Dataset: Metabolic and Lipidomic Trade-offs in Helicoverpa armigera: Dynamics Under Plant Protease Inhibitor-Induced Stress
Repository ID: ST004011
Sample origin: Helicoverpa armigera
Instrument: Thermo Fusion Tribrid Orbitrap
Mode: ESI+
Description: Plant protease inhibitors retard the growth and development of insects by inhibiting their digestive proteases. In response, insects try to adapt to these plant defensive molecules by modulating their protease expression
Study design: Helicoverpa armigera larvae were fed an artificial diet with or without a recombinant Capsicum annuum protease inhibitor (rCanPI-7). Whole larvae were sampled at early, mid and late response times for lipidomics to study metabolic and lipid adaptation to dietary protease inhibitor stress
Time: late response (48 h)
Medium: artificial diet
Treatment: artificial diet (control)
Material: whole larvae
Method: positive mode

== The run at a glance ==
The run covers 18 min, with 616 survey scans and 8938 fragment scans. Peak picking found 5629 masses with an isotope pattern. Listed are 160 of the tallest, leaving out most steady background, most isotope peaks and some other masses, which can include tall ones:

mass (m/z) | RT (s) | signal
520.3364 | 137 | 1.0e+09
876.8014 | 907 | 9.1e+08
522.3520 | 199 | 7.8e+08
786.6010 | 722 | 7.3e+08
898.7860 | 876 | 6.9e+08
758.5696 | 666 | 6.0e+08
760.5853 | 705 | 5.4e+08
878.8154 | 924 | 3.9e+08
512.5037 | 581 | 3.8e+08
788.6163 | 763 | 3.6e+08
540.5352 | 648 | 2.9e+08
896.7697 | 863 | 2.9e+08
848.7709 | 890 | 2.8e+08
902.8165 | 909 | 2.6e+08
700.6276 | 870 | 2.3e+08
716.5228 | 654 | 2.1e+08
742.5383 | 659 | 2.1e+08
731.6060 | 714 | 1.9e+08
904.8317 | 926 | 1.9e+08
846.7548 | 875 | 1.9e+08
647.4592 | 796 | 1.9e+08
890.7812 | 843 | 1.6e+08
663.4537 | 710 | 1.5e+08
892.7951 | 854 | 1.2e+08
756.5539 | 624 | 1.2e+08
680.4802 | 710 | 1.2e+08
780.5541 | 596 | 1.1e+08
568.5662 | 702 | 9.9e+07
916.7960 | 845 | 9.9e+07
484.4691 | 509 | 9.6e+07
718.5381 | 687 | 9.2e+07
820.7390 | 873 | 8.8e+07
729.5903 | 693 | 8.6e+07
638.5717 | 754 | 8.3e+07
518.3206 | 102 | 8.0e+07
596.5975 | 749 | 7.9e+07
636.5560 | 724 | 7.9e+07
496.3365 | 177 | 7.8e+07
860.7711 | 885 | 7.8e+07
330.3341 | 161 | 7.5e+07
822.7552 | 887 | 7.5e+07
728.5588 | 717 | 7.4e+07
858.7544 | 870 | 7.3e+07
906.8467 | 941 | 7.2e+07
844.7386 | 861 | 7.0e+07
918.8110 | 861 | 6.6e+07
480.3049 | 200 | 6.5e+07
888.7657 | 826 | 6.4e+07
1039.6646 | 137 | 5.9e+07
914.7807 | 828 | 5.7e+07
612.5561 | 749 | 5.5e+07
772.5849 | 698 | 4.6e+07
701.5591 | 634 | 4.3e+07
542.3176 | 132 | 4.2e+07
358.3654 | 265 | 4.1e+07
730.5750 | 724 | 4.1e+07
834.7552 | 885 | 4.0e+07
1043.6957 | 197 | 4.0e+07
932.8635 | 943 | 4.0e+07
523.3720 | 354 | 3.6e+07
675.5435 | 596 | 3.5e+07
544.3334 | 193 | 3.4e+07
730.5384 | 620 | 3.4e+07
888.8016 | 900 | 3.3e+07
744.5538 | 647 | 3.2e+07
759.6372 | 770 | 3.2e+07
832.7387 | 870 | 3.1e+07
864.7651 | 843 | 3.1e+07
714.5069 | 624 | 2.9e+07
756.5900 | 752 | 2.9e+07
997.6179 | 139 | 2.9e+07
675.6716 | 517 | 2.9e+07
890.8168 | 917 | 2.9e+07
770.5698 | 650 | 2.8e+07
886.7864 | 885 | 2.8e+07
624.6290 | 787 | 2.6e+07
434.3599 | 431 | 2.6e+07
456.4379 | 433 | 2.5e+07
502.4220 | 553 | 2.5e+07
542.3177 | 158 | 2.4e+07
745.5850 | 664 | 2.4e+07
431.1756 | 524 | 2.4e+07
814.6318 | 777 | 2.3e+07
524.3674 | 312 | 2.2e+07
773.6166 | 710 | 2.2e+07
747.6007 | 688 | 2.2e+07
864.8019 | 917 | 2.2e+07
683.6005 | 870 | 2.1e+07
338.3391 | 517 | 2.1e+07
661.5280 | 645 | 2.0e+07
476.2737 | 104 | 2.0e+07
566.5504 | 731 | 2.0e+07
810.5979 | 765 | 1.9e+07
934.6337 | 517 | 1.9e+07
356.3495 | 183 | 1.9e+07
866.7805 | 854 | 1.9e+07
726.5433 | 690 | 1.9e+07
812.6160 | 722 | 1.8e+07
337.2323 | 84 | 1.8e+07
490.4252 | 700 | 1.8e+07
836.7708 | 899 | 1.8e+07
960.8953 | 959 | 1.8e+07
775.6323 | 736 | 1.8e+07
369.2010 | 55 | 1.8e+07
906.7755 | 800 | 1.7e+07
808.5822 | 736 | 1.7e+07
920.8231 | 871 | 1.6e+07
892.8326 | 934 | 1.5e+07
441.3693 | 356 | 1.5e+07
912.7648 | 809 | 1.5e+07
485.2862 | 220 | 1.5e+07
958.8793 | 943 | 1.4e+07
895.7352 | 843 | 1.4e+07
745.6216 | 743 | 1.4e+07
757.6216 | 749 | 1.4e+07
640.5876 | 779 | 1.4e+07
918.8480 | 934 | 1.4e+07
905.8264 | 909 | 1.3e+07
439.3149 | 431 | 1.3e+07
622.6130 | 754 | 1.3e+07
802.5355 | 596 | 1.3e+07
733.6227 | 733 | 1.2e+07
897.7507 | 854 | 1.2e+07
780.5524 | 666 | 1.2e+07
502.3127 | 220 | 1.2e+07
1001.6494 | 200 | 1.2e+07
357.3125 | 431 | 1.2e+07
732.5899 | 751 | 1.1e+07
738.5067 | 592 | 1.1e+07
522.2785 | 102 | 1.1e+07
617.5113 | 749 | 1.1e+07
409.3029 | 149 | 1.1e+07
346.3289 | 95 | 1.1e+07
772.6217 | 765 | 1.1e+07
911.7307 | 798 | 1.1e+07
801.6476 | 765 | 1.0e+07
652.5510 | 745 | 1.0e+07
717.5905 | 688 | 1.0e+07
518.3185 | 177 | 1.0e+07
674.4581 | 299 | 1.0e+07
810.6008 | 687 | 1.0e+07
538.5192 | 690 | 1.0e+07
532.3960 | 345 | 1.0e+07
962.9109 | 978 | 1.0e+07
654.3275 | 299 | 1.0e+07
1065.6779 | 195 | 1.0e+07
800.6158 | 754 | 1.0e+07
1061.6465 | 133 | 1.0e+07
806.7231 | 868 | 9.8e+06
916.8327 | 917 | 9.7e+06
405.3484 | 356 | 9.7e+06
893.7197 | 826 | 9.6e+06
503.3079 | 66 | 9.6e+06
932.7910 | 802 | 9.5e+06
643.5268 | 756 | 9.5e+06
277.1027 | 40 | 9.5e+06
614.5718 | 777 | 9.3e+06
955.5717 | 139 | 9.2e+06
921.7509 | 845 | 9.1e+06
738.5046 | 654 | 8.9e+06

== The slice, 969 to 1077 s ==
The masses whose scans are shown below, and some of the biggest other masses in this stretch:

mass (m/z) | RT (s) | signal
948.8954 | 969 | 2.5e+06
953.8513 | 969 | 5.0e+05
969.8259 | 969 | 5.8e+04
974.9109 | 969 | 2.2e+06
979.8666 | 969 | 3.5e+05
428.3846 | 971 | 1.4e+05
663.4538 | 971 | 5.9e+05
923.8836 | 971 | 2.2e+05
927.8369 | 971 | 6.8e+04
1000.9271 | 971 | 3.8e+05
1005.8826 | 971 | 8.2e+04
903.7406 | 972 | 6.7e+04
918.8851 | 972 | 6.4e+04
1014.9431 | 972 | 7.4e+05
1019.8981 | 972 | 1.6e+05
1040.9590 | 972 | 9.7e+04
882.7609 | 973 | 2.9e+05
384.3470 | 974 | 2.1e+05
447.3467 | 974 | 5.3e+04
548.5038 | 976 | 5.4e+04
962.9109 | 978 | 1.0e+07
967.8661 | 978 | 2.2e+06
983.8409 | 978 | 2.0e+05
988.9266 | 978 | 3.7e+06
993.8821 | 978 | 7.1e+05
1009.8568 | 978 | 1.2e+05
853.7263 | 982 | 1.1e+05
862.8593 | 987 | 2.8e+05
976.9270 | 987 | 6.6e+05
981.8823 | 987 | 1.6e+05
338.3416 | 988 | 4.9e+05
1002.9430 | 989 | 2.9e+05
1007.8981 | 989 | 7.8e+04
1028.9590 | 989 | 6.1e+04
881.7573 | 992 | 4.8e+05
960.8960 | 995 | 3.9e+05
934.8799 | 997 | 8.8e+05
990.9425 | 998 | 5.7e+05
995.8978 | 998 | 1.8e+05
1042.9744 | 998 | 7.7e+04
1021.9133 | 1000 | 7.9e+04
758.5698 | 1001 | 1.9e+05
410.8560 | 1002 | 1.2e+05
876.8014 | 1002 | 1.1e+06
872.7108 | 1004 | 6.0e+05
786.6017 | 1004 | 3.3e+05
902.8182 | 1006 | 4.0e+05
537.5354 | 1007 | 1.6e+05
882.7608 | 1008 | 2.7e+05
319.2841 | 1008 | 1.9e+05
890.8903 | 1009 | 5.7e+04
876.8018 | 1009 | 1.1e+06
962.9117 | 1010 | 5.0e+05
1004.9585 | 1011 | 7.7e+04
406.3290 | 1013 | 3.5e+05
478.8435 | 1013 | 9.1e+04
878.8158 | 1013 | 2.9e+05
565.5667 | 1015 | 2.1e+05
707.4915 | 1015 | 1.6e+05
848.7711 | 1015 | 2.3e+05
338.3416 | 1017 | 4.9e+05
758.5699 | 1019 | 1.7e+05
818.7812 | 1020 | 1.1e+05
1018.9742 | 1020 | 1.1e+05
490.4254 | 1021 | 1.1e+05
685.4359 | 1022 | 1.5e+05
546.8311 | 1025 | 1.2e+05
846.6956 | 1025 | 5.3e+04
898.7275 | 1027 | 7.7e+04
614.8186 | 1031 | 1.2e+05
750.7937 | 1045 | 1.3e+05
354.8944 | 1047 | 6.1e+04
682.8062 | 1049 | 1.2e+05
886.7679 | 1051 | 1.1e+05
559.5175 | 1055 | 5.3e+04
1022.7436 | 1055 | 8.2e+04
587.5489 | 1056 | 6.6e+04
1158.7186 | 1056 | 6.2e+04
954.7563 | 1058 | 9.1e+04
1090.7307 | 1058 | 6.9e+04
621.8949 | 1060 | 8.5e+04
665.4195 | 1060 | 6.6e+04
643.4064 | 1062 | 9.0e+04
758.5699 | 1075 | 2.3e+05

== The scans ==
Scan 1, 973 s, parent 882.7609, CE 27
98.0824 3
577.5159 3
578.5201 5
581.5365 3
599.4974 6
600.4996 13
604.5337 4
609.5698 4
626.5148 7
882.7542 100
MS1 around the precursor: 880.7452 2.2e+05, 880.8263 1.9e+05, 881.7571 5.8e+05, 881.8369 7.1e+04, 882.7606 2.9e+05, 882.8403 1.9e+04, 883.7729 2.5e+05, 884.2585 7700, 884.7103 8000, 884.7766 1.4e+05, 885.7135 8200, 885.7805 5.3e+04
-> Composition C55H102NaO6+; not identified further. What was isolated is the M+1 isotope of that ion.

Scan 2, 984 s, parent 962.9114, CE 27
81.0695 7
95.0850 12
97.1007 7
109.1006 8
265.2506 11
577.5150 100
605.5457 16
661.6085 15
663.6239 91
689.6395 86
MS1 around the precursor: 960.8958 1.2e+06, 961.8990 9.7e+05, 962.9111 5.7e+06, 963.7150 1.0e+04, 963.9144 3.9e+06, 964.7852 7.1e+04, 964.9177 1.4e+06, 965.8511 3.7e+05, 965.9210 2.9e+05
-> Lipid: TG 58:1 (C61H116O6, [M+NH4]+).
Peak formulas, by exact mass: 689.6395 = C45H85O4+; 663.6239 = C43H83O4+; 661.6085 = C43H81O4+; 605.5457 = C39H73O4+; 577.5150 = C37H69O4+; 265.2506 = C18H33O+; 109.1006 = C8H13+; 97.1007 = C7H13+; 95.0850 = C7H11+; 81.0695 = C6H9+

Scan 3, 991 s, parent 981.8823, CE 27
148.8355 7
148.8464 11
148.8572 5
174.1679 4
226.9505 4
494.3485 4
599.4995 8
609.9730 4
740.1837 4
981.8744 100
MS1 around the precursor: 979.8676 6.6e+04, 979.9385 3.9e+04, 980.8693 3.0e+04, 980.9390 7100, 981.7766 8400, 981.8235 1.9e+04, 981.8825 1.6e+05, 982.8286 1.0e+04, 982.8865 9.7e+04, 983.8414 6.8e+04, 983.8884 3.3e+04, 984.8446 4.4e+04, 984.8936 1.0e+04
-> Composition C62H118NaO6+; not identified further. A better scan would help confirm this.

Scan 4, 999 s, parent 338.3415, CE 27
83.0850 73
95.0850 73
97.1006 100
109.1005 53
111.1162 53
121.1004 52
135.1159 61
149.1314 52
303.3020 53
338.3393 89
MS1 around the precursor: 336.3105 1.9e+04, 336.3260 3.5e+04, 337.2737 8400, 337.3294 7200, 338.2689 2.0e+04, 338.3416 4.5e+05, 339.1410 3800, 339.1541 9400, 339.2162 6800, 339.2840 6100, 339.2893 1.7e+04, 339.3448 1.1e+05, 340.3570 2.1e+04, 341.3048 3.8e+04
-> Composition C22H44NO+; not identified further. Class: Fatty Acyls.
Peak formulas, by exact mass: 338.3393 = C22H44NO+ (precursor); 303.3020 = C22H39+ (H2O + NH3 lost); 149.1314 = C11H17+; 135.1159 = C10H15+; 121.1004 = C9H13+; 111.1162 = C8H15+; 109.1005 = C8H13+; 97.1006 = C7H13+; 95.0850 = C7H11+; 83.0850 = C6H11+

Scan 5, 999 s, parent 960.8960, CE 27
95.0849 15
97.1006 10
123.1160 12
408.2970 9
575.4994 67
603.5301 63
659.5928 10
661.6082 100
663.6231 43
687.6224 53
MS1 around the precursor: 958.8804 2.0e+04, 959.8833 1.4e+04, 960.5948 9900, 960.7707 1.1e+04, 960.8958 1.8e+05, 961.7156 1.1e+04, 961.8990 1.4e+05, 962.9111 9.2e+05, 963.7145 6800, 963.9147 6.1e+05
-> triacylglycerol; TG 58:2; C61H114O6; [M+NH4]+.
Peak formulas, by exact mass: 687.6224 = C45H83O4+; 663.6231 = C43H83O4+; 661.6082 = C43H81O4+; 659.5928 = C43H79O4+; 603.5301 = C39H71O4+; 575.4994 = C37H67O4+; 123.1160 = C9H15+; 97.1006 = C7H13+; 95.0849 = C7H11+

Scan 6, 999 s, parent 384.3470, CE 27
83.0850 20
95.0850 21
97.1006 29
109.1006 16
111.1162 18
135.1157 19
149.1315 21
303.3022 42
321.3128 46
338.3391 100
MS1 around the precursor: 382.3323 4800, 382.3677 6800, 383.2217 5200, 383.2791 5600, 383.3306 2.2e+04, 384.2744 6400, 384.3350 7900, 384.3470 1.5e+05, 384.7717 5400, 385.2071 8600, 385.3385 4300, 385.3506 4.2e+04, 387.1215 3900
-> Likely formula C23H45NO3 ([M+H]+, ion C23H46NO3+).
Chance of each structure for C23H45NO3 [M+H]+: 23-amino-23-oxotricosanoic acid, NC(=O)CCCCCCCCCCCCCCCCCCCCCC(=O)O 14%; none of these 86%
Peak formulas, by exact mass: 338.3391 = C22H44NO+ (CH2O2 lost); 321.3128 = C22H41O+ (CH5NO2 lost); 303.3022 = C22H39+; 149.1315 = C11H17+; 135.1157 = C10H15+; 111.1162 = C8H15+; 109.1006 = C8H13+; 97.1006 = C7H13+; 95.0850 = C7H11+; 83.0850 = C6H11+

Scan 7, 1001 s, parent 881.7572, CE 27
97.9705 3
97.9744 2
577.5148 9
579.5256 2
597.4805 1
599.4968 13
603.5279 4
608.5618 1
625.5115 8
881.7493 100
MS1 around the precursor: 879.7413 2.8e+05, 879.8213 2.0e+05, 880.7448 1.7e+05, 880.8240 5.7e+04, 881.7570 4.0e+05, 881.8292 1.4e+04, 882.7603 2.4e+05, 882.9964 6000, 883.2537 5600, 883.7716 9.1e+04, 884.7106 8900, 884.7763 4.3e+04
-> Likely formula C55H102O6 ([M+Na]+, ion C55H102NaO6+). Class: Glycerolipids.
Peak formulas, by exact mass: 881.7493 = C55H102NaO6+ (precursor); 625.5115 = C39H70NaO4+; 597.4805 = C37H66NaO4+; 579.5256 = C35H72NaO4+

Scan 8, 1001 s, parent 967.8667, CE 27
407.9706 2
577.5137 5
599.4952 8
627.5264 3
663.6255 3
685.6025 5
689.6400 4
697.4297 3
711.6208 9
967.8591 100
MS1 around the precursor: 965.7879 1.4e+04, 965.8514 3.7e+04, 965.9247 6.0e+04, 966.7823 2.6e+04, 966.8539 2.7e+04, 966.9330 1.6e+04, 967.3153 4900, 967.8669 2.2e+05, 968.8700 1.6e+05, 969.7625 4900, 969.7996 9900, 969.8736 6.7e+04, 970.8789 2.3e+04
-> This mass peaks at the same time as that of scan 2, and the two masses fit one molecule, C61H116O6, as [M+NH4]+ there and [M+Na]+ here. So this ion is probably C61H116NaO6+.
Peak formulas, by exact mass: 967.8591 = C61H116NaO6+ (precursor); 711.6208 = C45H84NaO4+; 685.6025 = C43H82NaO4+; 627.5264 = C39H72NaO4+; 599.4952 = C37H68NaO4+

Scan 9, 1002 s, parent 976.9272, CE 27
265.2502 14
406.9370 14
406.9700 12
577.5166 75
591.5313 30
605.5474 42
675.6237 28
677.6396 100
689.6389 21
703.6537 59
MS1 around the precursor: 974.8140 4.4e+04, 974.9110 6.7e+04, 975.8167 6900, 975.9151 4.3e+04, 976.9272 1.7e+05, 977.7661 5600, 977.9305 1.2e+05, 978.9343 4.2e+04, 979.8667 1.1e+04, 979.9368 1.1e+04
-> triacylglycerol; TG 59:1; C62H118O6; [M+NH4]+.
Peak formulas, by exact mass: 703.6537 = C46H87O4+; 689.6389 = C45H85O4+; 677.6396 = C44H85O4+; 675.6237 = C44H83O4+; 605.5474 = C39H73O4+; 591.5313 = C38H71O4+; 577.5166 = C37H69O4+; 265.2502 = C18H33O+

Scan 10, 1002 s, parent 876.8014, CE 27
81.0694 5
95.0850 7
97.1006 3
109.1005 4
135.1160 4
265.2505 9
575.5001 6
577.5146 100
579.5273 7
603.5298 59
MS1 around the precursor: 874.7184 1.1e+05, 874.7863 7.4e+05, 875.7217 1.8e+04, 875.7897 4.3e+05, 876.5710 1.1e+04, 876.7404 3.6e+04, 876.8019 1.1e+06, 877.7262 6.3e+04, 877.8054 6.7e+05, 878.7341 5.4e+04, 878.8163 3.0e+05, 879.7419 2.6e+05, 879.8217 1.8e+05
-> Lipid: TG 52:2 (C55H102O6, [M+NH4]+). Sum composition; the individual chains are not resolved.
Peak formulas, by exact mass: 603.5298 = C39H71O4+; 579.5273 = C37H71O4+; 577.5146 = C37H69O4+; 575.5001 = C37H67O4+; 265.2505 = C18H33O+; 109.1005 = C8H13+; 95.0850 = C7H11+; 81.0694 = C6H9+

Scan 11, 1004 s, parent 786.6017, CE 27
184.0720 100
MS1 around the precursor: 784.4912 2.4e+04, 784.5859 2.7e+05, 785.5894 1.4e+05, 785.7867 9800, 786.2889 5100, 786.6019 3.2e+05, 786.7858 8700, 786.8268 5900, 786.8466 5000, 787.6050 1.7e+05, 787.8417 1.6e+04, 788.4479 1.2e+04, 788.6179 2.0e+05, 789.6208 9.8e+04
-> Lipid: PC 36:2 (C44H84NO8P, [M+H]+). Sum composition; the individual chains are not resolved.
Peak formulas, by exact mass: 184.0720 = C5H15NO4P+

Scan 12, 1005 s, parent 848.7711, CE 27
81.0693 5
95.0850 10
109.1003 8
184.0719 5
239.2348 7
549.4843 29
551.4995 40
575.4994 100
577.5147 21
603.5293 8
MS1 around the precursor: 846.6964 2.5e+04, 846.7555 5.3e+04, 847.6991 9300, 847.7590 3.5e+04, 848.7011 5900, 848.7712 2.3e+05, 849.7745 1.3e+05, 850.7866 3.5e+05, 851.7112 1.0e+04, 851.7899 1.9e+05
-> [M+NH4]+ of TG 50:2, C53H98O6 (rule-based lipid annotation). Only the total of carbons and double bonds is known.
Peak formulas, by exact mass: 603.5293 = C39H71O4+; 577.5147 = C37H69O4+; 575.4994 = C37H67O4+; 551.4995 = C35H67O4+; 549.4843 = C35H65O4+; 239.2348 = C16H31O+; 109.1003 = C8H13+; 95.0850 = C7H11+; 81.0693 = C6H9+

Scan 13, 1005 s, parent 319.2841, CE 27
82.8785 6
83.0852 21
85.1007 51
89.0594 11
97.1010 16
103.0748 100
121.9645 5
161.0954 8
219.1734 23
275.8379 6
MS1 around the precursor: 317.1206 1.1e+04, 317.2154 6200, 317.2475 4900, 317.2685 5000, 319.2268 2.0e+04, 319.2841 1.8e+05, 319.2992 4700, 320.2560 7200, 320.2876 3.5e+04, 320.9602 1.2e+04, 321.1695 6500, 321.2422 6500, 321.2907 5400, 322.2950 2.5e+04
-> Likely formula C18H38O4 ([M+H]+, ion C18H39O4+). Class: Organooxygen compounds.
Chance of each structure for C18H38O4 [M+H]+: 1-[2-[2-(2-methoxyethoxy)ethoxy]ethoxy]undecane, CCCCCCCCCCCOCCOCCOCCOC 11%; none of these 89%
Peak formulas, by exact mass: 103.0748 = C5H11O2+; 97.1010 = C7H13+; 85.1007 = C6H13+; 83.0852 = C6H11+

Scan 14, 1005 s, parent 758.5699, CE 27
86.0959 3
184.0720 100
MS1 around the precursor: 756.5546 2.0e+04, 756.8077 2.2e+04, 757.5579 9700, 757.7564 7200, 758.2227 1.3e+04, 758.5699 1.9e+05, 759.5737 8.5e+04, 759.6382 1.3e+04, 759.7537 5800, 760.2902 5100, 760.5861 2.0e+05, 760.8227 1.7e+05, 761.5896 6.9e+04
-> PC 34:2, C42H80NO8P, [M+H]+; phosphatidylcholine by its class-specific fragments. Sum composition; the individual chains are not resolved.
Peak formulas, by exact mass: 184.0720 = C5H15NO4P+

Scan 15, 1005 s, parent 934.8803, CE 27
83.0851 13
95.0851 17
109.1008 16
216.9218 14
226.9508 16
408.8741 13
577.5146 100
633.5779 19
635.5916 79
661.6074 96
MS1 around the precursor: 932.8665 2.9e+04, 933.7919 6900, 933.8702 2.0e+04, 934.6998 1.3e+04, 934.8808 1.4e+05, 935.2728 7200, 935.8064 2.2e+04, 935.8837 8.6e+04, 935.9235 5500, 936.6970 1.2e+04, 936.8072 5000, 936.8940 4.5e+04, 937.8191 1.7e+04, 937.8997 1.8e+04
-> Level 3: TG 56:1 | C59H112O6 | [M+NH4]+.
Peak formulas, by exact mass: 661.6074 = C43H81O4+; 635.5916 = C41H79O4+; 633.5779 = C41H77O4+; 577.5146 = C37H69O4+; 109.1008 = C8H13+; 95.0851 = C7H11+; 83.0851 = C6H11+

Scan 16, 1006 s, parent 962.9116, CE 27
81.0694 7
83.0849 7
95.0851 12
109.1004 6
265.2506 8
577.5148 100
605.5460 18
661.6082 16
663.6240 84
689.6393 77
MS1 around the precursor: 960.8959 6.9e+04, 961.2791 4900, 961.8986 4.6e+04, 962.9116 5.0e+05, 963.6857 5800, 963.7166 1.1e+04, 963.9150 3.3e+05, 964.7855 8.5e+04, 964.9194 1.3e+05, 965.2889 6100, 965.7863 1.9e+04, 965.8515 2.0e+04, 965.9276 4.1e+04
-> triacylglycerol; TG 58:1; C61H116O6; [M+NH4]+.
Peak formulas, by exact mass: 689.6393 = C45H85O4+; 663.6240 = C43H83O4+; 661.6082 = C43H81O4+; 605.5460 = C39H73O4+; 577.5148 = C37H69O4+; 265.2506 = C18H33O+; 109.1004 = C8H13+; 95.0851 = C7H11+; 83.0849 = C6H11+; 81.0694 = C6H9+

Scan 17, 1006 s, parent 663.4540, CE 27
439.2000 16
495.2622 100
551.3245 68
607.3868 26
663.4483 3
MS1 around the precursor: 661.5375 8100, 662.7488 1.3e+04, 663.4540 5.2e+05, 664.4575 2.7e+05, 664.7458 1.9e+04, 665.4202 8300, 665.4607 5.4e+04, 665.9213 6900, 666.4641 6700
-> Tris(2,4-di-tert-butylphenyl)phosphate, C42H63O4P, [M+H]+, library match (level 2). SMILES CC(C)(C)c1ccc(OP(=O)(Oc2ccc(C(C)(C)C)cc2C(C)(C)C)Oc2ccc(C(C)(C)C)cc2C(C)(C)C)c(C(C)(C)C)c1 No standard was run, so an isomer is possible. Belongs to Organic phosphoric acids and derivatives.
Peak formulas, by exact mass: 663.4483 = C42H64O4P+ (precursor); 607.3868 = C38H56O4P+ (C4H8 lost); 551.3245 = C34H48O4P+; 495.2622 = C30H40O4P+; 439.2000 = C26H32O4P+

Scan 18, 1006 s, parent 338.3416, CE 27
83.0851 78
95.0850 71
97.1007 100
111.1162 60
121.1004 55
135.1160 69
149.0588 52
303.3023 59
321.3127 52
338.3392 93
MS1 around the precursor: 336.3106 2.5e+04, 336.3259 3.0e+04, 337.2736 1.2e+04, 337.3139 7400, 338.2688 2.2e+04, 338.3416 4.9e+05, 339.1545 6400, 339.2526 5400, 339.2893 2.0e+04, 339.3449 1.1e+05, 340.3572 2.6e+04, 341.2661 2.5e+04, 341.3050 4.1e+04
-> Composition C22H44NO+; not identified further. Class: Fatty Acyls. May be an in-source fragment.
Peak formulas, by exact mass: 338.3392 = C22H44NO+ (precursor); 321.3127 = C22H41O+ (NH3 lost); 303.3023 = C22H39+ (H2O + NH3 lost); 135.1160 = C10H15+; 121.1004 = C9H13+; 111.1162 = C8H15+; 97.1007 = C7H13+; 95.0850 = C7H11+; 83.0851 = C6H11+

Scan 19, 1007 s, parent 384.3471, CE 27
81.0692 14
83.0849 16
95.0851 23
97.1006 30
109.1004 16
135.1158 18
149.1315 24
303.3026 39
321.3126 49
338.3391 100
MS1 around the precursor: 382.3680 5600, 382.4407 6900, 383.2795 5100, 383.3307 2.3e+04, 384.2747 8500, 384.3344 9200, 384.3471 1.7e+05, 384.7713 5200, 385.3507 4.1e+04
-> Likely formula C23H45NO3 ([M+H]+, ion C23H46NO3+).
Peak formulas, by exact mass: 338.3391 = C22H44NO+ (CH2O2 lost); 321.3126 = C22H41O+ (CH5NO2 lost); 303.3026 = C22H39+; 149.1315 = C11H17+; 135.1158 = C10H15+; 109.1004 = C8H13+; 97.1006 = C7H13+; 95.0851 = C7H11+; 83.0849 = C6H11+; 81.0692 = C6H9+

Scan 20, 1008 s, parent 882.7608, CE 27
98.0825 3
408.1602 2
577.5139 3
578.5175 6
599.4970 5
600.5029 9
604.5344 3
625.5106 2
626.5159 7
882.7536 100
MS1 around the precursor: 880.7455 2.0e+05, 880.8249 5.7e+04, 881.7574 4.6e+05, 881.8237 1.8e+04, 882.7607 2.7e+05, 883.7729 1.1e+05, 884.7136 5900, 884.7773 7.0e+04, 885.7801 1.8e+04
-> Tentative composition C55H102NaO6+.

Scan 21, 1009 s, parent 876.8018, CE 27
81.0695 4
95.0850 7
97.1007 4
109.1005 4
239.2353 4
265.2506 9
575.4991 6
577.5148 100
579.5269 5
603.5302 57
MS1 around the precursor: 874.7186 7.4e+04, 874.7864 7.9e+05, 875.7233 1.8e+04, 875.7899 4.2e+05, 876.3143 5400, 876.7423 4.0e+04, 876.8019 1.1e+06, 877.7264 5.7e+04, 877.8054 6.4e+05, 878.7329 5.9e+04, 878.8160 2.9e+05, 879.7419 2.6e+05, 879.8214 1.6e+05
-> triacylglycerol; TG 52:2; C55H102O6; [M+NH4]+. Sum composition; the individual chains are not resolved.
Peak formulas, by exact mass: 603.5302 = C39H71O4+; 579.5269 = C37H71O4+; 577.5148 = C37H69O4+; 575.4991 = C37H67O4+; 265.2506 = C18H33O+; 109.1005 = C8H13+; 95.0850 = C7H11+

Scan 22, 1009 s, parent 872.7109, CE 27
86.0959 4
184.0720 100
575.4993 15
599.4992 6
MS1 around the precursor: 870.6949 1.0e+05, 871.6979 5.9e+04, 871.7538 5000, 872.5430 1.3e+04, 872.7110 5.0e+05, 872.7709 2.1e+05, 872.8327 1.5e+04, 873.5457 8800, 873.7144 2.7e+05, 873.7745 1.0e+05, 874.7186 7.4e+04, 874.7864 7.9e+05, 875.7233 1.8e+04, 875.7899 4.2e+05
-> Level 3: PC 42:1 | C50H98NO8P | [M+H]+.
Peak formulas, by exact mass: 575.4993 = C37H67O4+; 184.0720 = C5H15NO4P+

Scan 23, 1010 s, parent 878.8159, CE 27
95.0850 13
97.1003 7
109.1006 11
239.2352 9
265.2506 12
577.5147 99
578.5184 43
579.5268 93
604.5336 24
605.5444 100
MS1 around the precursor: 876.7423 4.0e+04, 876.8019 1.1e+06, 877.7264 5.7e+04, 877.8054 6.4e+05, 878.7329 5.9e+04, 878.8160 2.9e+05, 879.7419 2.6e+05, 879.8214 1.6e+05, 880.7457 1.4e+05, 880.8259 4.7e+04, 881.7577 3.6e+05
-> Level 3: TG 52:1 | C55H104O6 | [M+NH4]+. Sum composition; the individual chains are not resolved.
Peak formulas, by exact mass: 605.5444 = C39H73O4+; 579.5268 = C37H71O4+; 577.5147 = C37H69O4+; 265.2506 = C18H33O+; 239.2352 = C16H31O+; 109.1006 = C8H13+; 97.1003 = C7H13+; 95.0850 = C7H11+

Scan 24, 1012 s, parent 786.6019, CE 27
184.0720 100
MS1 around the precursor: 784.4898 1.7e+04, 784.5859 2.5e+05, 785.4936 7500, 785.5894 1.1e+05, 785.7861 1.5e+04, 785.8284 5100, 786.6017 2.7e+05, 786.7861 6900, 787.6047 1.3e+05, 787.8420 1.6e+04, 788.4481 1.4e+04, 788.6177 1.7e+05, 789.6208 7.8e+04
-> Composition C44H85NO8P+; not identified further.
Peak formulas, by exact mass: 184.0720 = C5H15NO4P+

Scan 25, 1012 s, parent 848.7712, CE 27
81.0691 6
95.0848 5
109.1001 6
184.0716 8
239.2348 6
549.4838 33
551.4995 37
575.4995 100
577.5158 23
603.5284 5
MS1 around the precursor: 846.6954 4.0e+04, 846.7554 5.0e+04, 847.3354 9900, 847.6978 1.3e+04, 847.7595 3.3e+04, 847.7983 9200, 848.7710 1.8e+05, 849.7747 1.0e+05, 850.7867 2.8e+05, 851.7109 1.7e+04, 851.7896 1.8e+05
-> triacylglycerol; TG 50:2; C53H98O6; [M+NH4]+. Only the total of carbons and double bonds is known.
Peak formulas, by exact mass: 603.5284 = C39H71O4+; 577.5158 = C37H69O4+; 575.4995 = C37H67O4+; 551.4995 = C35H67O4+; 549.4838 = C35H65O4+; 239.2348 = C16H31O+; 109.1001 = C8H13+; 95.0848 = C7H11+; 81.0691 = C6H9+

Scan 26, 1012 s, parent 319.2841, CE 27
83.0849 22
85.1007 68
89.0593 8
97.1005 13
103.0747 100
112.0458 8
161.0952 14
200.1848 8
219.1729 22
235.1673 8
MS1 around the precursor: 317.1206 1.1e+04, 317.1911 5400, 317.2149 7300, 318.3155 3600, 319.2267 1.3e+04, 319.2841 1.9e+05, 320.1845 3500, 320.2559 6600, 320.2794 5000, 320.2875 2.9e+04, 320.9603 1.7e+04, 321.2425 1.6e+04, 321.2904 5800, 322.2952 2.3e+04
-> Likely formula C18H38O4 ([M+H]+, ion C18H39O4+).
Chance of each structure for C18H38O4 [M+H]+: 1-[2-[2-(2-methoxyethoxy)ethoxy]ethoxy]undecane, CCCCCCCCCCCOCCOCCOCCOC 11%; none of these 89%
Peak formulas, by exact mass: 103.0747 = C5H11O2+; 97.1005 = C7H13+; 85.1007 = C6H13+; 83.0849 = C6H11+

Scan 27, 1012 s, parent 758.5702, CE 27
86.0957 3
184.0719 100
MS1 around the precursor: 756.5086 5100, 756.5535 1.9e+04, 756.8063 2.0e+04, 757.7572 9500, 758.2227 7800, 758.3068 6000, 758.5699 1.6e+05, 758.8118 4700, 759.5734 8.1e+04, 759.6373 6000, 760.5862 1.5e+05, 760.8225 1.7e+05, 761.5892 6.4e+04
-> phosphatidylcholine; PC 34:2; C42H80NO8P; [M+H]+.
Peak formulas, by exact mass: 184.0719 = C5H15NO4P+

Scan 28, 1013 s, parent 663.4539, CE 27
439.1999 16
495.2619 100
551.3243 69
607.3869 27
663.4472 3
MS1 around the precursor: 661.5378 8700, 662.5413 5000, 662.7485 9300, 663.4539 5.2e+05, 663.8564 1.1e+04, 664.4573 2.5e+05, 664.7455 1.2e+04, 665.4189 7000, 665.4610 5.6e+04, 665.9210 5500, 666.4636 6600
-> Neutral formula C42H63O4P ([M+H]+); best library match Tris(2,4-di-tert-butylphenyl)phosphate, SMILES CC(C)(C)c1ccc(OP(=O)(Oc2ccc(C(C)(C)C)cc2C(C)(C)C)Oc2ccc(C(C)(C)C)cc2C(C)(C)C)c(C(C)(C)C)c1. Compound class: Organic acids and derivatives / Organic phosphoric acids and derivatives.
Peak formulas, by exact mass: 663.4472 = C42H64O4P+ (precursor); 607.3869 = C38H56O4P+ (C4H8 lost); 551.3243 = C34H48O4P+; 495.2619 = C30H40O4P+; 439.1999 = C26H32O4P+

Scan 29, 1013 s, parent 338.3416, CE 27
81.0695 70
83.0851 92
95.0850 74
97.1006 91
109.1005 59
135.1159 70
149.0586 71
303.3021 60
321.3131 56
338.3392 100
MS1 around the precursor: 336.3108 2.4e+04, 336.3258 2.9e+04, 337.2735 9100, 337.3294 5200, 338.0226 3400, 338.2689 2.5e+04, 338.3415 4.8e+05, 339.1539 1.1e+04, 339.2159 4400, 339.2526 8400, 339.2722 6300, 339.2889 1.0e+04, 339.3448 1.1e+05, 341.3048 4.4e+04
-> [M+H]+ of FA 22:1 amide, C22H43NO; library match, given at the level the spectrum supports. The chain is known only by its carbons and double bonds. Class: fatty acid amide.
Peak formulas, by exact mass: 338.3392 = C22H44NO+ (precursor); 321.3131 = C22H41O+ (NH3 lost); 303.3021 = C22H39+ (H2O + NH3 lost); 135.1159 = C10H15+; 109.1005 = C8H13+; 97.1006 = C7H13+; 95.0850 = C7H11+; 83.0851 = C6H11+; 81.0695 = C6H9+

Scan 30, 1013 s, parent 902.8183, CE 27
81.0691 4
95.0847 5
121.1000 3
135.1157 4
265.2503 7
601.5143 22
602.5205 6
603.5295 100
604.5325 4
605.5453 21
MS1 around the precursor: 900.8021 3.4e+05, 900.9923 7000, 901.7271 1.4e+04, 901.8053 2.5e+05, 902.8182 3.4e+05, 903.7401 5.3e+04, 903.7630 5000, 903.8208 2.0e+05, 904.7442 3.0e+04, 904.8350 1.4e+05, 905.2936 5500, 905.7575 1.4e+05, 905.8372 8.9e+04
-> [M+NH4]+ of TG 54:3, C57H104O6 (rule-based lipid annotation). Only the total of carbons and double bonds is known.
Peak formulas, by exact mass: 605.5453 = C39H73O4+; 603.5295 = C39H71O4+; 601.5143 = C39H69O4+; 265.2503 = C18H33O+; 135.1157 = C10H15+; 95.0847 = C7H11+; 81.0691 = C6H9+

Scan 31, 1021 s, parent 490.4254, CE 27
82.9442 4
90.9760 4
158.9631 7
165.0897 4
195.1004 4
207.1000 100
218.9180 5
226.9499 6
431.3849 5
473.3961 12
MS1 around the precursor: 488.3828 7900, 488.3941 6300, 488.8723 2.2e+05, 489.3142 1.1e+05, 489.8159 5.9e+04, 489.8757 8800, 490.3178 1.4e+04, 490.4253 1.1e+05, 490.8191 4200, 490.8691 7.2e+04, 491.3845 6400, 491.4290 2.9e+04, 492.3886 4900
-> alpha-TOCHOPHERYL ACETATE, CC(=O)Oc1c(C)c(C)c2c(c1C)CCC(C)(CCCC(C)CCCC(C)CCCC(C)C)O2 or a close isomer (C31H52O3, [M+NH4]+). Class: Prenol lipids. A better scan would help confirm this.
Chance of each structure for C31H52O3 [M+NH4]+: alpha-TOCHOPHERYL ACETATE, CC(=O)Oc1c(C)c(C)c2c(c1C)CCC(C)(CCCC(C)CCCC(C)CCCC(C)C)O2 28%; CCC(C)CCCC(C)CCCC(C)CCC1(C)CCc2c(C)c(OC(C)=O)c(C)c(C)c2O1 11%; CC(=O)Oc1c(C)c(C)c2c(c1C)CCC(C)(CCCCC(C)CCCC(C)CCC(C)C)O2 10%; CCCCCCCCCCCCCCCCC1(C)CCc2c(C)c(OC(C)=O)c(C)c(C)c2O1 8%; none of these 43%
Peak formulas, by exact mass: 473.3961 = C31H53O3+ (NH3 lost); 431.3849 = C29H51O2+ (C2H5NO lost); 207.1000 = C12H15O3+; 195.1004 = C11H15O3+

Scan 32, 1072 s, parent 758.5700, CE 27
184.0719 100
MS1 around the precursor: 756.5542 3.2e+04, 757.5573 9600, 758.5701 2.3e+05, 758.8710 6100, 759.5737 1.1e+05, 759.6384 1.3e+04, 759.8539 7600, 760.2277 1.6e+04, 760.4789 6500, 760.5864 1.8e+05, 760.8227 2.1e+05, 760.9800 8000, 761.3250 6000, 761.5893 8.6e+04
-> Likely formula C42H80NO8P ([M+H]+, ion C42H81NO8P+). Class: Glycerophospholipids.
Peak formulas, by exact mass: 184.0719 = C5H15NO4P+

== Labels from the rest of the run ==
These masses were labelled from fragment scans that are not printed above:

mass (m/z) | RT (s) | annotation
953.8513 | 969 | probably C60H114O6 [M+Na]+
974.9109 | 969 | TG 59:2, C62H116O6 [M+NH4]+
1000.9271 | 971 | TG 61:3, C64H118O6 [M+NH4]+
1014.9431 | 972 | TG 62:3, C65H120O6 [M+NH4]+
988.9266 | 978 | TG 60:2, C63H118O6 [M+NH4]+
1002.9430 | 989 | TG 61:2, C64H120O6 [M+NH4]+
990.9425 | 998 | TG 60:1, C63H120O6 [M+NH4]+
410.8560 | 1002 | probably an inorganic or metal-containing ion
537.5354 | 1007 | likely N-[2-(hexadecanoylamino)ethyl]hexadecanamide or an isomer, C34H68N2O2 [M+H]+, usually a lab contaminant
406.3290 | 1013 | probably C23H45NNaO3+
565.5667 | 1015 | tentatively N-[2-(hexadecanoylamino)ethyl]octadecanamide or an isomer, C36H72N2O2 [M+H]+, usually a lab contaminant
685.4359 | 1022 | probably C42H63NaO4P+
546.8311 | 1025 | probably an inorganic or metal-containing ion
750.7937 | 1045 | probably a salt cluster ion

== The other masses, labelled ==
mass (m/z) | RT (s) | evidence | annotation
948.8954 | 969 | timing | probably [M+NH4]+ of the molecule that gives 953.8513 (C60H114O6)
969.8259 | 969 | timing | probably [M+K]+ of the molecule that gives 953.8513 (C60H114O6)
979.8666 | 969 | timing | probably [M+Na]+ of the molecule that gives 974.9109 (TG 59:2)
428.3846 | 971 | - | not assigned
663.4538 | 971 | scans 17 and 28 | putatively Tris(2,4-di-tert-butylphenyl)phosphate, C42H63O4P [M+H]+, usually a lab contaminant
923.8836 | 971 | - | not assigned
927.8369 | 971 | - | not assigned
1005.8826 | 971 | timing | probably [M+Na]+ of the molecule that gives 1000.9271 (TG 61:3)
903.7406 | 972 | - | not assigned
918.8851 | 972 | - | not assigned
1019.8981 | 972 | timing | probably [M+Na]+ of the molecule that gives 1014.9431 (TG 62:3)
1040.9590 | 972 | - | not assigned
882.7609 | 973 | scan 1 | perhaps an isotope peak of C55H102NaO6+
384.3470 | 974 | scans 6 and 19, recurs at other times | probably C23H45NO3 [M+H]+ (perhaps background, or a peak's tail)
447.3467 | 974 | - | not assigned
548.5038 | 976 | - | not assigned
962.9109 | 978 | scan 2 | TG 58:1, C61H116O6 [M+NH4]+
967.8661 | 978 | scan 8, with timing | probably [M+Na]+ of the molecule that gives 962.9109 (TG 58:1)
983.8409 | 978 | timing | probably [M+K]+ of the molecule that gives 962.9109 (TG 58:1)
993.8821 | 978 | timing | probably [M+Na]+ of the molecule that gives 988.9266 (TG 60:2)
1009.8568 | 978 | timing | probably [M+K]+ of the molecule that gives 988.9266 (TG 60:2)
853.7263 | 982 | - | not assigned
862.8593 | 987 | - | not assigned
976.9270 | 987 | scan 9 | TG 59:1, C62H118O6 [M+NH4]+
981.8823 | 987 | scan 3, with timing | probably [M+Na]+ of the molecule that gives 976.9270 (TG 59:1)
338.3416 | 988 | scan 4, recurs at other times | C22H44NO+ (perhaps background, or a peak's tail)
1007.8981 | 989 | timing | probably [M+Na]+ of the molecule that gives 1002.9430 (TG 61:2)
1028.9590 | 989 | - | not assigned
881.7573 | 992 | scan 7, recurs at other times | probably C55H102O6 [M+Na]+ (perhaps background, or a peak's tail)
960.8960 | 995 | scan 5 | TG 58:2, C61H114O6 [M+NH4]+
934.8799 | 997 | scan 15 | TG 56:1, C59H112O6 [M+NH4]+
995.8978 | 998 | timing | probably [M+Na]+ of the molecule that gives 990.9425 (TG 60:1)
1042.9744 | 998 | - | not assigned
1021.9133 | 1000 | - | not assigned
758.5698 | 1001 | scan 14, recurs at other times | PC 34:2, C42H80NO8P [M+H]+ (perhaps background, or a peak's tail)
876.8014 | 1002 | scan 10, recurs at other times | TG 52:2, C55H102O6 [M+NH4]+ (perhaps background, or a peak's tail)
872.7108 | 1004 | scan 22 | PC 42:1, C50H98NO8P [M+H]+
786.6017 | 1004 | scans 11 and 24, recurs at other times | PC 36:2, C44H84NO8P [M+H]+ (perhaps background, or a peak's tail)
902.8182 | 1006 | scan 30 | TG 54:3, C57H104O6 [M+NH4]+
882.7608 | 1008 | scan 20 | perhaps an isotope peak of C55H102NaO6+
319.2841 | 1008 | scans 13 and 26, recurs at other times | probably C18H38O4 [M+H]+ (perhaps background, or a peak's tail)
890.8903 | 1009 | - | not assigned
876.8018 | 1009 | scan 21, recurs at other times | TG 52:2, C55H102O6 [M+NH4]+ (perhaps background, or a peak's tail)
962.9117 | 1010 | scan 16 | TG 58:1, C61H116O6 [M+NH4]+
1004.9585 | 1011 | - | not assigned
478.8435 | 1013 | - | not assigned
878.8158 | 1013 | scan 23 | TG 52:1, C55H104O6 [M+NH4]+
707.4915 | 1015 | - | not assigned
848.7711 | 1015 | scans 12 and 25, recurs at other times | TG 50:2, C53H98O6 [M+NH4]+ (perhaps background, or a peak's tail)
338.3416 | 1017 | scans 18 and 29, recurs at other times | putatively FA 22:1 amide, C22H43NO [M+H]+, usually a lab contaminant (perhaps background, or a peak's tail)
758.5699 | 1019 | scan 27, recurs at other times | PC 34:2, C42H80NO8P [M+H]+ (perhaps background, or a peak's tail)
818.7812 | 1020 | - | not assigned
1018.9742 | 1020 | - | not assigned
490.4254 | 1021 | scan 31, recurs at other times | likely alpha-TOCHOPHERYL ACETATE or an isomer, C31H52O3 [M+NH4]+ (perhaps background, or a peak's tail)
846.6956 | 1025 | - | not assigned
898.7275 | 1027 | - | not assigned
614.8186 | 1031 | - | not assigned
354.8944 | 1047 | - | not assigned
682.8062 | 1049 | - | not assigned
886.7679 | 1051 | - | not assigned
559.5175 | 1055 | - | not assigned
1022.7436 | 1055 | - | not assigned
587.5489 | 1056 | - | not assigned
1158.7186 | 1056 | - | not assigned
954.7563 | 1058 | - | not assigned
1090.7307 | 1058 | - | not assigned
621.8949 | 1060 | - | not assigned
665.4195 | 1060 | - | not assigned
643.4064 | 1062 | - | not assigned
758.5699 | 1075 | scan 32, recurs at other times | probably C42H80NO8P [M+H]+ (perhaps background, or a peak's tail)

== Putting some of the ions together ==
- At 969 s, 2 masses probably come from one molecule, TG 59:2 (C62H116O6): 974.9109 [M+NH4]+ and 979.8666 [M+Na]+.
- At 969 s, 3 masses probably come from one molecule, C60H114O6: 953.8513 [M+Na]+, 948.8954 [M+NH4]+ and 969.8259 [M+K]+.
- At 971 s, 2 masses probably come from one molecule, TG 61:3 (C64H118O6): 1000.9271 [M+NH4]+ and 1005.8826 [M+Na]+.
- At 972 s, 2 masses probably come from one molecule, TG 62:3 (C65H120O6): 1014.9431 [M+NH4]+ and 1019.8981 [M+Na]+.
- At 978 s, 3 masses probably come from one molecule, TG 58:1 (C61H116O6): 962.9109 [M+NH4]+, 967.8661 [M+Na]+ and 983.8409 [M+K]+.
- At 978 s, 3 masses probably come from one molecule, TG 60:2 (C63H118O6): 988.9266 [M+NH4]+, 993.8821 [M+Na]+ and 1009.8568 [M+K]+.
- At 987 s, 2 masses probably come from one molecule, TG 59:1 (C62H118O6): 976.9270 [M+NH4]+ and 981.8823 [M+Na]+.
- At 989 s, 2 masses probably come from one molecule, TG 61:2 (C64H120O6): 1002.9430 [M+NH4]+ and 1007.8981 [M+Na]+.
- At 998 s, 2 masses probably come from one molecule, TG 60:1 (C63H120O6): 990.9425 [M+NH4]+ and 995.8978 [M+Na]+.